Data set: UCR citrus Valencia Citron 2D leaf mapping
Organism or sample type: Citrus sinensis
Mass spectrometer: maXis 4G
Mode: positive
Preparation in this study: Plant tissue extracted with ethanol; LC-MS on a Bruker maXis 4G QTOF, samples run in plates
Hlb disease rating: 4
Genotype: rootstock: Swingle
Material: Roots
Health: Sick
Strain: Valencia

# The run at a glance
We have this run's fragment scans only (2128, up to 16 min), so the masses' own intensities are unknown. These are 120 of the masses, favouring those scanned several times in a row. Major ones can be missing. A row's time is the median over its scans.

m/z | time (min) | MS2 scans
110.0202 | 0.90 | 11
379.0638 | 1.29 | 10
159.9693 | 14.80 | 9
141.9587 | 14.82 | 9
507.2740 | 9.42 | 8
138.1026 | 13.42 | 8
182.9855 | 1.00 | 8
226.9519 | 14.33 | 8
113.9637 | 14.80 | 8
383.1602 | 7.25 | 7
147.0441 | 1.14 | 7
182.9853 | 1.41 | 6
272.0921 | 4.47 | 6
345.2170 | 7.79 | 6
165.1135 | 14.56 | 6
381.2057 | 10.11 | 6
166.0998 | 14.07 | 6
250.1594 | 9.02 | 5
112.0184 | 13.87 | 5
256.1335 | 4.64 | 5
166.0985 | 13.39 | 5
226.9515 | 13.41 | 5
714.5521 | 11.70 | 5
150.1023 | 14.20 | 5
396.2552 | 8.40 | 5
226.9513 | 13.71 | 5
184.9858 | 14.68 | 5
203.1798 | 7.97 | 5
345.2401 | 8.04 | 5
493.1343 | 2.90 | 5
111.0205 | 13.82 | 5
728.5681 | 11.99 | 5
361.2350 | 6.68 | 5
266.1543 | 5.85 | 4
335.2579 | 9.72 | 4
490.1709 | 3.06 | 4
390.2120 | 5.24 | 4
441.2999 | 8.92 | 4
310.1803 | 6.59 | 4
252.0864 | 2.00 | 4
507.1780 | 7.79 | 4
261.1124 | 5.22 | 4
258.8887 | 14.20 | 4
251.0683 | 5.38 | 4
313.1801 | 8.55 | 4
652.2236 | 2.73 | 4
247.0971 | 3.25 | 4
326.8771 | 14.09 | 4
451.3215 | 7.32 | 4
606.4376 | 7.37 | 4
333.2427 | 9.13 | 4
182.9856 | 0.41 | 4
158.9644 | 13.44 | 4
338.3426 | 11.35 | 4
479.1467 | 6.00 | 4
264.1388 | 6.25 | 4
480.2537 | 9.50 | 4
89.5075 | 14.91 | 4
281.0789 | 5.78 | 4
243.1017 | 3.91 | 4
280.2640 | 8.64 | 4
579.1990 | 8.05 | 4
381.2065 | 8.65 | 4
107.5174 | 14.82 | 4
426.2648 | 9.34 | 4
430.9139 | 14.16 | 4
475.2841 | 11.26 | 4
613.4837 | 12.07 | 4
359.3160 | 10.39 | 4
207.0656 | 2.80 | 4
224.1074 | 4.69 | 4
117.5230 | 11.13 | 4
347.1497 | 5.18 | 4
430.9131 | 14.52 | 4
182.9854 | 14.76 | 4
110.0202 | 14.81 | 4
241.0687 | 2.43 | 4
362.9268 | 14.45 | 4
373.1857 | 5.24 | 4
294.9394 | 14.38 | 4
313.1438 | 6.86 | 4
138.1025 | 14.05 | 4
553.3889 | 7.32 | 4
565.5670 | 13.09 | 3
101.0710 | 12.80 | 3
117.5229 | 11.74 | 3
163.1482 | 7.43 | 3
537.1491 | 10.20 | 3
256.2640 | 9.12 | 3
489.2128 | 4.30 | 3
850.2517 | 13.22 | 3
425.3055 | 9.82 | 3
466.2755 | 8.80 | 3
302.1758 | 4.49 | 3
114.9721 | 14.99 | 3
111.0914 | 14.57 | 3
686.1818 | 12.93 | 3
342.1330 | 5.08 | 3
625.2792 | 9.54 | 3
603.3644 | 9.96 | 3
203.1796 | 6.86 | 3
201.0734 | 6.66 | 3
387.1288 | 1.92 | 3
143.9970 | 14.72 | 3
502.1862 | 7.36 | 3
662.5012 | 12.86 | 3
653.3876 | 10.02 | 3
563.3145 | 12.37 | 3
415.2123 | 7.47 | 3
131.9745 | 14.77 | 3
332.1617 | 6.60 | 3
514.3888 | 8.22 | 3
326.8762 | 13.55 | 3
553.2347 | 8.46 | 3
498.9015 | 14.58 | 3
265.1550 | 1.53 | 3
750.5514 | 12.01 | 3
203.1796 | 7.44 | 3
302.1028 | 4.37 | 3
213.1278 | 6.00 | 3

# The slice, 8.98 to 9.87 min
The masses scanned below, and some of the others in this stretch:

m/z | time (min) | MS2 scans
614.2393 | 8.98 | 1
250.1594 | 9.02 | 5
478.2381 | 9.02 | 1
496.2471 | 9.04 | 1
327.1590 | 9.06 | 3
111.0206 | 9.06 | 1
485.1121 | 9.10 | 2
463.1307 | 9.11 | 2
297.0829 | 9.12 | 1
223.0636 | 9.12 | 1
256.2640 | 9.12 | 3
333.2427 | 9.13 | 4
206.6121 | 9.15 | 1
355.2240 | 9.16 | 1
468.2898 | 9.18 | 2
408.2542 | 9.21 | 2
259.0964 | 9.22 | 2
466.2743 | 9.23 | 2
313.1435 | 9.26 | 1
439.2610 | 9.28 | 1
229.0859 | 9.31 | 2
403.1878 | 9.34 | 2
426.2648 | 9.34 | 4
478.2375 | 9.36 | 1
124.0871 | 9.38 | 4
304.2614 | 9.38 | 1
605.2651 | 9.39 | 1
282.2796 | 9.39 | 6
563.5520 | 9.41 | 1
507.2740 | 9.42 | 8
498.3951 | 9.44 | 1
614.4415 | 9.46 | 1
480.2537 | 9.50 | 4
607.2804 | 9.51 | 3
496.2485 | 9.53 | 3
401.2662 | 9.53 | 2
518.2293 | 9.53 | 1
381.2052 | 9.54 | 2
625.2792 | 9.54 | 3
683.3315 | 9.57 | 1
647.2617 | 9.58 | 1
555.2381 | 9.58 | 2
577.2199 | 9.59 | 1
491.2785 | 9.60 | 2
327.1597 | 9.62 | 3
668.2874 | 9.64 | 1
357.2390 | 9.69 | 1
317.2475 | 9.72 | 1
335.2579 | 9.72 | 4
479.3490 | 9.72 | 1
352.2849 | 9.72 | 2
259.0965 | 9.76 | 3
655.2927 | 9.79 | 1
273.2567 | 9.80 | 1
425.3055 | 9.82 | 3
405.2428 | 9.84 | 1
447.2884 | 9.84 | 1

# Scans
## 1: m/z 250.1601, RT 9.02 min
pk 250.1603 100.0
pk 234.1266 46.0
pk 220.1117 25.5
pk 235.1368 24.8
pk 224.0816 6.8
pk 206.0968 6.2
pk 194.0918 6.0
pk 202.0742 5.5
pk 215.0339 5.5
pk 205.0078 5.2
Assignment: Best ion formula, uncertain: C18H20N+.

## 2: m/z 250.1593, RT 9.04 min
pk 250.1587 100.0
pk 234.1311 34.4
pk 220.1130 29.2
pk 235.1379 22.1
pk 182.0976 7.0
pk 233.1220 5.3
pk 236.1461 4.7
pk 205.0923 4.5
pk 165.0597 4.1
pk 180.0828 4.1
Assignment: Ion formula C18H20N+; adduct and structure open. A better scan would help confirm this.

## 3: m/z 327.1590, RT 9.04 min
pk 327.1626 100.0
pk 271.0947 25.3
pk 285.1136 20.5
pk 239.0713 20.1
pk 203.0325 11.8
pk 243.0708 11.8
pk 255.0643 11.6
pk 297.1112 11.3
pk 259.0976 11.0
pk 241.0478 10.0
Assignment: Losses from the precursor: C5H8 to 259.0976.

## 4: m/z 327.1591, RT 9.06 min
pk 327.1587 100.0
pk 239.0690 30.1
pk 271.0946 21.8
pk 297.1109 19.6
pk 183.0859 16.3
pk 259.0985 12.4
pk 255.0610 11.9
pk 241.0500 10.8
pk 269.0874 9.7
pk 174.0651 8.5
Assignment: Likely formula C20H22O4 ([M+H]+, ion C20H23O4+).

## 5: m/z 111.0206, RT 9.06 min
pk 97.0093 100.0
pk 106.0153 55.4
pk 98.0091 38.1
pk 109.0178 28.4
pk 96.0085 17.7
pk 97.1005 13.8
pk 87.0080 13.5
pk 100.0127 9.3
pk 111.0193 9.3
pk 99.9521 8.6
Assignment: Fragments with one fitting formula: 96.0085 C4H2NO2+.

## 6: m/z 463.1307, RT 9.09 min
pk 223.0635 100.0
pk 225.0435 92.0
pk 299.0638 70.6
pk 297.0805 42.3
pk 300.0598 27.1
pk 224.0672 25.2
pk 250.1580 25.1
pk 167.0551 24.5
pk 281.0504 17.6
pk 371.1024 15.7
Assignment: Unassigned.

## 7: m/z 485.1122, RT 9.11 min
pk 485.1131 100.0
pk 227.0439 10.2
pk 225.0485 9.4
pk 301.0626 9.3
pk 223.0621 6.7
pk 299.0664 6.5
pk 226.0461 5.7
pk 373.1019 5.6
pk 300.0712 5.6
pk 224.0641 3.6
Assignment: Likely siloxane background ion. (p = 0.81)

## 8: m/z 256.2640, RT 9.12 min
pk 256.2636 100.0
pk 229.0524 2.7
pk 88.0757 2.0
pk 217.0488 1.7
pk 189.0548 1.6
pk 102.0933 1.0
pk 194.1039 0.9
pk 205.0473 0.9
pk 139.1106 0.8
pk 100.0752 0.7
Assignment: Likely formula C16H33NO ([M+H]+, ion C16H34NO+).

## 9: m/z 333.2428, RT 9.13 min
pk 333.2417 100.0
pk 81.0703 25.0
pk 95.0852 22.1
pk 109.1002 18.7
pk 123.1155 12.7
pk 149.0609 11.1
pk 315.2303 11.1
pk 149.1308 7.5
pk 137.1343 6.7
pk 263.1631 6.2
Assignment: Ion formula C21H33O3+; adduct and structure open. A better scan would help confirm this.

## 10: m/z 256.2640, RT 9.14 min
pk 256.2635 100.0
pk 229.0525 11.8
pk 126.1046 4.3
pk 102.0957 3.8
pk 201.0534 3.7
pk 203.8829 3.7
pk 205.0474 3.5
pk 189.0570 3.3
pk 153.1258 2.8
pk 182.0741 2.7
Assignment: Best ion formula, uncertain: C16H34NO+. A better scan would help confirm this.

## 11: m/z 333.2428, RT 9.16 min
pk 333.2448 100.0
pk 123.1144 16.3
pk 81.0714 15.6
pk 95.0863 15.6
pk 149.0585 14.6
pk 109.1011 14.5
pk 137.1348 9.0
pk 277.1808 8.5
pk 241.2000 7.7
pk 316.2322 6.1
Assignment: Ion formula C21H33O3+; adduct and structure open.

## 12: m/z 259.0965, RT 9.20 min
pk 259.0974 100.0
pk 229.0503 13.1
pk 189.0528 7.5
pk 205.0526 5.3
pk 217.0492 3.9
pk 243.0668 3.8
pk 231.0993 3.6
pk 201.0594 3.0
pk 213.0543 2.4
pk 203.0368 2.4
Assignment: Ion formula C15H15O4+; adduct and structure open.

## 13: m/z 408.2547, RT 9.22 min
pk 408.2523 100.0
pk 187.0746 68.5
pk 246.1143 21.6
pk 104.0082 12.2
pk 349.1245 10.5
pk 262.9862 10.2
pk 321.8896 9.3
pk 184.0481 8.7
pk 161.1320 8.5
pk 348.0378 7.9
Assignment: Best ion formula, uncertain: C26H34NO3+. A better scan would help confirm this.

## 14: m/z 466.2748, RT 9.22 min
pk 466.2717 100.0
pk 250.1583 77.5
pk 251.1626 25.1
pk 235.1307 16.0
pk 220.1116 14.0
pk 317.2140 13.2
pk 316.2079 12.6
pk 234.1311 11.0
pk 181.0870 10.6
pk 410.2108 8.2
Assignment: Losses from the precursor: C4H8 to 410.2108.

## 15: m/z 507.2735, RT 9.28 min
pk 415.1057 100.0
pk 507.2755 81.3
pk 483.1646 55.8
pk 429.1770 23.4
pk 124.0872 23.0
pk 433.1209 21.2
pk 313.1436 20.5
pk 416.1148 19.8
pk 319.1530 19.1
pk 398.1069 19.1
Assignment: Best ion formula, uncertain: C31H39O6+. A better scan would help confirm this. Much of the strong signal is not assigned to this ion.

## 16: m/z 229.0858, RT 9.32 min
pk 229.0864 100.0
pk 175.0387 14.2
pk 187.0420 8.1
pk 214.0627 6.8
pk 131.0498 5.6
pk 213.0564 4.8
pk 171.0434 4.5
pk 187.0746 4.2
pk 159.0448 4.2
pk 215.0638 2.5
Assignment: Likely formula C14H12O3 ([M+H]+, ion C14H13O3+). (p = 0.80). Class: Coumarins and derivatives. A better scan would help confirm this.
Possible structures for C14H12O3 [M+H]+ (probability):
Seselin, CC1(C)C=Cc2c(ccc3ccc(=O)oc23)O1: 0.08
angenomalin, C=C(C)C1Cc2c(ccc3ccc(=O)oc23)O1: 0.07
other: 0.85
Assigned peaks:
131.0498 C9H7O+ (C5H6O2 lost)
159.0448 C10H7O2+ (C4H6O lost)
171.0434 C11H7O2+ (C3H6O lost)
175.0387 C10H7O3+ (C4H6 lost)
214.0627 C13H10O3+•
229.0864 C14H13O3+ (precursor)

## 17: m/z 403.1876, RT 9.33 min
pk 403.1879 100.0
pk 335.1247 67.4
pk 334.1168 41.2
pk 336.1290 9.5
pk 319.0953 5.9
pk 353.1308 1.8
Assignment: Likely formula C24H28O4 ([M+Na]+, ion C24H28NaO4+). (p = 0.98).
Possible structures for C24H28O4 [M+Na]+ (probability):
Ponfolin, C=CC(C)(C)Oc1c2c(c(C(C)(C)C=C)c3oc(=O)ccc13)OC(C)(C)C=C2: 0.26
Clausarin, C=CC(C)(C)c1cc2c(O)c3c(c(C(C)(C)C=C)c2oc1=O)OC(C)(C)C=C3: 0.04
other: 0.70
Assigned peaks:
319.0953 C18H16NaO4+ (C6H12 lost)
334.1168 C19H19NaO4+•
335.1247 C19H20NaO4+ (C5H8 lost)
403.1879 C24H28NaO4+ (precursor)

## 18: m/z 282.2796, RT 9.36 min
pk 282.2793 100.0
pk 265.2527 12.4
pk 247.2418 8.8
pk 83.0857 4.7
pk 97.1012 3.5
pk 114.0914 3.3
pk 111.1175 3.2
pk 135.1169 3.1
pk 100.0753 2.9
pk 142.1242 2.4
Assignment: Likely formula C18H35NO ([M+H]+, ion C18H36NO+). (p = 0.87). Class: Fatty Acyls.
Assigned peaks:
83.0857 C6H11+
97.1012 C7H13+
100.0753 C5H10NO+
111.1175 C8H15+
114.0914 C6H12NO+
135.1169 C10H15+
247.2418 C18H31+ (H2O + NH3 lost)
265.2527 C18H33O+ (NH3 lost)
282.2793 C18H36NO+ (precursor)

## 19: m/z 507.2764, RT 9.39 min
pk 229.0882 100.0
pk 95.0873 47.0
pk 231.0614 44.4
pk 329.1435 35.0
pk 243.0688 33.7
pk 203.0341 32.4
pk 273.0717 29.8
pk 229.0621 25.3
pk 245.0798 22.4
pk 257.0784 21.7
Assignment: Best ion formula, uncertain: C31H39O6+. A better scan would help confirm this.

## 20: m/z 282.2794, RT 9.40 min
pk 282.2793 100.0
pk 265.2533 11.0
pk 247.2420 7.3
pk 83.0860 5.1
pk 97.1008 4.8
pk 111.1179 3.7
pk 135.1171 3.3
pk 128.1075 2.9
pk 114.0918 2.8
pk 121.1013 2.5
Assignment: Likely formula C18H35NO ([M+H]+, ion C18H36NO+). (p = 0.87). Class: Fatty Acyls.
Assigned peaks:
83.0860 C6H11+
97.1008 C7H13+
111.1179 C8H15+
114.0918 C6H12NO+
121.1013 C9H13+
128.1075 C7H14NO+
135.1171 C10H15+
247.2420 C18H31+ (H2O + NH3 lost)
265.2533 C18H33O+ (NH3 lost)
282.2793 C18H36NO+ (precursor)

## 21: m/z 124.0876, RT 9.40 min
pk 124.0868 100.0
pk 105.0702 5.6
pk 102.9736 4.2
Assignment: Best ion formula, uncertain: C6H10N3+. A better scan would help confirm this.

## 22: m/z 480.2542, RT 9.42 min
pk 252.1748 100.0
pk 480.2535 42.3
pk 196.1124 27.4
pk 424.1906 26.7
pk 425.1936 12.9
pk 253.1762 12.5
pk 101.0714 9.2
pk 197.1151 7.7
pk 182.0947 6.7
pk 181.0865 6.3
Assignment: Losses from the precursor: C4H8 to 424.1906. Fragments with one fitting formula: 101.0714 C4H9N2O+.

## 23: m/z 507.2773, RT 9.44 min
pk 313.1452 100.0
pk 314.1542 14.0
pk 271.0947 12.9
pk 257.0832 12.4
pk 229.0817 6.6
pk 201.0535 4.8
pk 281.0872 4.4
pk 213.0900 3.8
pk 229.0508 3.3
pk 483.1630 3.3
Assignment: Best ion formula, uncertain: C31H39O6+. A better scan would help confirm this. (p = 0.68).
Assigned peaks:
313.1452 C19H21O4+

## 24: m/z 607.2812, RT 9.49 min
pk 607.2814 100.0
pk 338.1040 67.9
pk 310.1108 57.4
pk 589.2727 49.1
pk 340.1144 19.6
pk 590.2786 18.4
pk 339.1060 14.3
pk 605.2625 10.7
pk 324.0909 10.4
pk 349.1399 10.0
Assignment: Best ion formula, uncertain: C37H39N2O6+. (p = 0.74).
Assigned peaks:
310.1108 C21H14N2O+•
324.0909 C21H12N2O2+•
338.1040 C19H16NO5+
349.1399 C17H21N2O6+
589.2727 C37H37N2O5+ (H2O lost)
607.2814 C37H39N2O6+ (precursor)

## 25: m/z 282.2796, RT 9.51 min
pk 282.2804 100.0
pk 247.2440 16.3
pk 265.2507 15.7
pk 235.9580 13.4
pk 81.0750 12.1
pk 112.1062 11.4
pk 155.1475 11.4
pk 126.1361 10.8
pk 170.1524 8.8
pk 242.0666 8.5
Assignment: Best ion formula, uncertain: C18H36NO+.

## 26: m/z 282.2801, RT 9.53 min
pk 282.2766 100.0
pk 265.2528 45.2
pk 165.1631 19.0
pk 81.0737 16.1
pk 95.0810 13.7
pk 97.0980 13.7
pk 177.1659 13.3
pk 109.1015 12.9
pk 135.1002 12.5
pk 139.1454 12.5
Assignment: Losses from the precursor: NH3 to 265.2528. Fragments with one fitting formula: 109.1015 C8H13+.

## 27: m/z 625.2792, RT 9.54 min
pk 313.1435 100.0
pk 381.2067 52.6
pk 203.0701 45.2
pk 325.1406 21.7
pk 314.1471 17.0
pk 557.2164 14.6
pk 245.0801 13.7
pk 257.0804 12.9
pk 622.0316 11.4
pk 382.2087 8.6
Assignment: Best ion formula, uncertain: C38H41O8+. A better scan would help confirm this. (p = 0.73).
Assigned peaks:
203.0701 C12H11O3+
245.0801 C14H13O4+
257.0804 C15H13O4+
313.1435 C19H21O4+
381.2067 C24H29O4+
557.2164 C33H33O8+ (C5H8 lost)

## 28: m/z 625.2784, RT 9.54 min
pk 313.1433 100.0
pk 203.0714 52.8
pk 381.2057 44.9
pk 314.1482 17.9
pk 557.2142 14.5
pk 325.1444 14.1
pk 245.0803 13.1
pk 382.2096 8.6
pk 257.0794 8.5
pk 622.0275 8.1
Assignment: Ion formula C38H41O8+; adduct and structure open. (p = 1.00). Class: Coumarins and derivatives.
Assigned peaks:
203.0714 C12H11O3+
245.0803 C14H13O4+
313.1433 C19H21O4+
325.1444 C20H21O4+
381.2057 C24H29O4+

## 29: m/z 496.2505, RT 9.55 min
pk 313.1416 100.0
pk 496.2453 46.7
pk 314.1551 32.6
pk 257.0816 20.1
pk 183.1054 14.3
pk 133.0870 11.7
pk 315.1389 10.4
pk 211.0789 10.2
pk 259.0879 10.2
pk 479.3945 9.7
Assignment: Best ion formula, uncertain: C32H34NO4+. A better scan would help confirm this.

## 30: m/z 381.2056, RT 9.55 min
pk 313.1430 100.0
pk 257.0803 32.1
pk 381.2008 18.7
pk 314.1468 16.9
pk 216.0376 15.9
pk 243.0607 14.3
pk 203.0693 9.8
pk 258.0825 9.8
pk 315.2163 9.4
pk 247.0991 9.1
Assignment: Likely formula C24H28O4 ([M+H]+, ion C24H29O4+). (p = 0.80). Class: Coumarins and derivatives. A better scan would help confirm this.
Possible structures for C24H28O4 [M+H]+ (probability):
Ponfolin, C=CC(C)(C)Oc1c2c(c(C(C)(C)C=C)c3oc(=O)ccc13)OC(C)(C)C=C2: 0.34
Clausarin, C=CC(C)(C)c1cc2c(O)c3c(c(C(C)(C)C=C)c2oc1=O)OC(C)(C)C=C3: 0.04
other: 0.62
Assigned peaks:
257.0803 C15H13O4+
313.1430 C19H21O4+ (C5H8 lost)

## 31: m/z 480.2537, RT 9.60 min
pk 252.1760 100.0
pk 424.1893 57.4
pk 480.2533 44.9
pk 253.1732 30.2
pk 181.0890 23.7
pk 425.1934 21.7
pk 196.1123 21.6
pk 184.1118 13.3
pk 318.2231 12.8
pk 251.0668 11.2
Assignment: Ranked ion formulas (unconfirmed): C24H38N3O5S+ 0.28.

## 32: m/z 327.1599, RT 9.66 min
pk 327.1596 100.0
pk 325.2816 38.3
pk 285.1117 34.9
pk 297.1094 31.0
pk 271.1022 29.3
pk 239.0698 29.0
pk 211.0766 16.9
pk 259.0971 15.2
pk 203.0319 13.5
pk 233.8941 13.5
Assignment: Likely formula C20H22O4 ([M+H]+, ion C20H23O4+).

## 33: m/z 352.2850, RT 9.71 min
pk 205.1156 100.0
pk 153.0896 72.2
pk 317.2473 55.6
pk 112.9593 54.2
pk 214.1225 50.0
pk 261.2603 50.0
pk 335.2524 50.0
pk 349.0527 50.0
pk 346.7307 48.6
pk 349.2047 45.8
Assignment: Best ion formula, uncertain: C21H38NO3+. Much of the strong signal is not assigned to this ion.

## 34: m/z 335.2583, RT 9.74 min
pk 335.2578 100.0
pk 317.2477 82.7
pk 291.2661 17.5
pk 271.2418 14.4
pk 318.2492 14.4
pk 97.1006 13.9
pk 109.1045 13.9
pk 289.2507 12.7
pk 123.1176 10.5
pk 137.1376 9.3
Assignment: Ion formula C21H35O3+; adduct and structure open. A better scan would help confirm this. (p = 0.97).
Possible structures for C21H34O3 [M+H]+ (probability):
CC(=O)C1(O)CCC2C3CCC4CC(O)CCC4(C)C3CCC21C: 0.09
CC(O)C1CCC2C3CCC4CCCCC4(C)C3CCC12C(=O)O: 0.04
CC1(C(=O)O)CCCC2(C)C3CCC4(C)CC3(CCC12)CC4(C)O: 0.04
other: 0.83
Assigned peaks:
97.1006 C7H13+
123.1176 C9H15+
271.2418 C20H31+ (CH2O2 + H2O lost)
317.2477 C21H33O2+ (H2O lost)
335.2578 C21H35O3+ (precursor)

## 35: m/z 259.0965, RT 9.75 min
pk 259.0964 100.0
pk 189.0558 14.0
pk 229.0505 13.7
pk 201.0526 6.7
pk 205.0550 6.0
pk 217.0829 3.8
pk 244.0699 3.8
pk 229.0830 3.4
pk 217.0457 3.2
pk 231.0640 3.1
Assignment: Ion formula C15H15O4+; adduct and structure open.

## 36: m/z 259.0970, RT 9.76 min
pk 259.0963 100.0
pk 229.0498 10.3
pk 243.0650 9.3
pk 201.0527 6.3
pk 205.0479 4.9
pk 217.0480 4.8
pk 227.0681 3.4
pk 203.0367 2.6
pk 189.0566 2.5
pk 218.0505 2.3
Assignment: Ion formula C15H15O4+; adduct and structure open.

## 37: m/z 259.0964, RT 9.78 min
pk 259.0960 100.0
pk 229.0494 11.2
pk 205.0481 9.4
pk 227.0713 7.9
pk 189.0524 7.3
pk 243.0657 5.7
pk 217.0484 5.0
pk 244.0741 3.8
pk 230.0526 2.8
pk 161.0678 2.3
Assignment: Ion formula C15H15O4+; adduct and structure open.

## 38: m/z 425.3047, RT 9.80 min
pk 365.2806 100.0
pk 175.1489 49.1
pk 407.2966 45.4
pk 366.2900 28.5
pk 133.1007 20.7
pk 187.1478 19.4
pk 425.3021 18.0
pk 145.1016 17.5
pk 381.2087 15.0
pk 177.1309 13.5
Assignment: Fragments with one fitting formula: 145.1016 C11H13+, 133.1007 C10H13+.

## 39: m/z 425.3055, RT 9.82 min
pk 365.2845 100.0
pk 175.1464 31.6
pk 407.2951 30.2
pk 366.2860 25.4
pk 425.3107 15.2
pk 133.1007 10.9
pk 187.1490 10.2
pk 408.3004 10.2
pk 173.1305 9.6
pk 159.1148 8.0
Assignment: Losses from the precursor: H2O to 407.2951, C2H4O2 to 365.2845. Fragments with one fitting formula: 133.1007 C10H13+.

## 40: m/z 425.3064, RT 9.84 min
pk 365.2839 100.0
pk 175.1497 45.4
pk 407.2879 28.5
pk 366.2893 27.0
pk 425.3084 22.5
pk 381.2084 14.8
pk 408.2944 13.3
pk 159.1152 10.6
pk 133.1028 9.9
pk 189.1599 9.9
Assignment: Best ion formula, uncertain: C28H41O3+.

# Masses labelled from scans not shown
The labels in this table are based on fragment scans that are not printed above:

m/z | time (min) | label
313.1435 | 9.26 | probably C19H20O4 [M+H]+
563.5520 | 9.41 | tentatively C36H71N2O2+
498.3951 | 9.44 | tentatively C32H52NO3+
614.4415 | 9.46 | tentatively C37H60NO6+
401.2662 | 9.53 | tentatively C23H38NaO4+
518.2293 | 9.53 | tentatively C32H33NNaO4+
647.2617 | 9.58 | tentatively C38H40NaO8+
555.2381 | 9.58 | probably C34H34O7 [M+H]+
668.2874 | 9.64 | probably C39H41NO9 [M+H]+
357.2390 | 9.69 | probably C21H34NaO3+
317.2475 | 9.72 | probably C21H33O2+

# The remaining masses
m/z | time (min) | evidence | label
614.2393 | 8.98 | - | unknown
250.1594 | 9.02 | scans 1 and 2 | tentatively C18H20N+
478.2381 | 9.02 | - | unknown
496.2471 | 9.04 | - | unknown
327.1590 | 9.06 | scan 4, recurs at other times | probably C20H22O4 [M+H]+ (perhaps background, or a peak's tail)
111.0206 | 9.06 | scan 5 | unknown
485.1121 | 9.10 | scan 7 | probably a siloxane background ion
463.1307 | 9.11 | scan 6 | unknown
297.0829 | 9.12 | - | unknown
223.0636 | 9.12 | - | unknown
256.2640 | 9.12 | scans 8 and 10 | probably C16H33NO [M+H]+
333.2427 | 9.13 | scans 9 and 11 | probably C21H33O3+
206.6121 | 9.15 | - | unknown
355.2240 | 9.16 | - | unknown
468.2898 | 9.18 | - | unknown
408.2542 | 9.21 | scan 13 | tentatively C26H34NO3+
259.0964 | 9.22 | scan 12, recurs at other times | probably C15H15O4+ (perhaps background, or a peak's tail)
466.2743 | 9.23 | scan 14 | unknown
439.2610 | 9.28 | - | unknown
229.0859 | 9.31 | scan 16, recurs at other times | probably C14H12O3 [M+H]+ (perhaps background, or a peak's tail)
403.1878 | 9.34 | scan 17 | probably C24H28O4 [M+Na]+
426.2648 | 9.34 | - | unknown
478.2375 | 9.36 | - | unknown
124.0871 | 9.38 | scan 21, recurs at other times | tentatively C6H10N3+ (perhaps background, or a peak's tail)
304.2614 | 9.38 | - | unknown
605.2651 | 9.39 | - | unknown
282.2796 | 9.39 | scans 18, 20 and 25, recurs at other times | probably C18H35NO [M+H]+ (perhaps background, or a peak's tail)
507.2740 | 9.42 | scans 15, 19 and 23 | tentatively C31H39O6+ (the spectrum may be mixed)
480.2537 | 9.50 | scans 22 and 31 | unknown
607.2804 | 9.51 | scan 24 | tentatively C37H39N2O6+
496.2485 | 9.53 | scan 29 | tentatively C32H34NO4+
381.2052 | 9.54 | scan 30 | probably C24H28O4 [M+H]+
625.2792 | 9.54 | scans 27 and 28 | tentatively C38H41O8+
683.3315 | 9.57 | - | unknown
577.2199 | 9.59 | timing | probably [M+Na]+ of the molecule that gives 555.2381 (C34H34O7)
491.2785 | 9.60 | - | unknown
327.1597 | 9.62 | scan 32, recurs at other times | probably C20H22O4 [M+H]+ (perhaps background, or a peak's tail)
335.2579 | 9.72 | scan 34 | probably C21H35O3+
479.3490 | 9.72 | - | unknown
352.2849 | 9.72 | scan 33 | tentatively C21H38NO3+ (the spectrum may be mixed)
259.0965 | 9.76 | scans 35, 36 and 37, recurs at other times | probably C15H15O4+ (perhaps background, or a peak's tail)
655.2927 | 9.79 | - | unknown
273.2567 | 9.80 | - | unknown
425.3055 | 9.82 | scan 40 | tentatively C28H41O3+
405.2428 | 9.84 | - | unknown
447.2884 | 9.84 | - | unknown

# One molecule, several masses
- At 9.58 min, 2 masses probably come from one molecule, C34H34O7: 555.2381 [M+H]+ and 577.2199 [M+Na]+.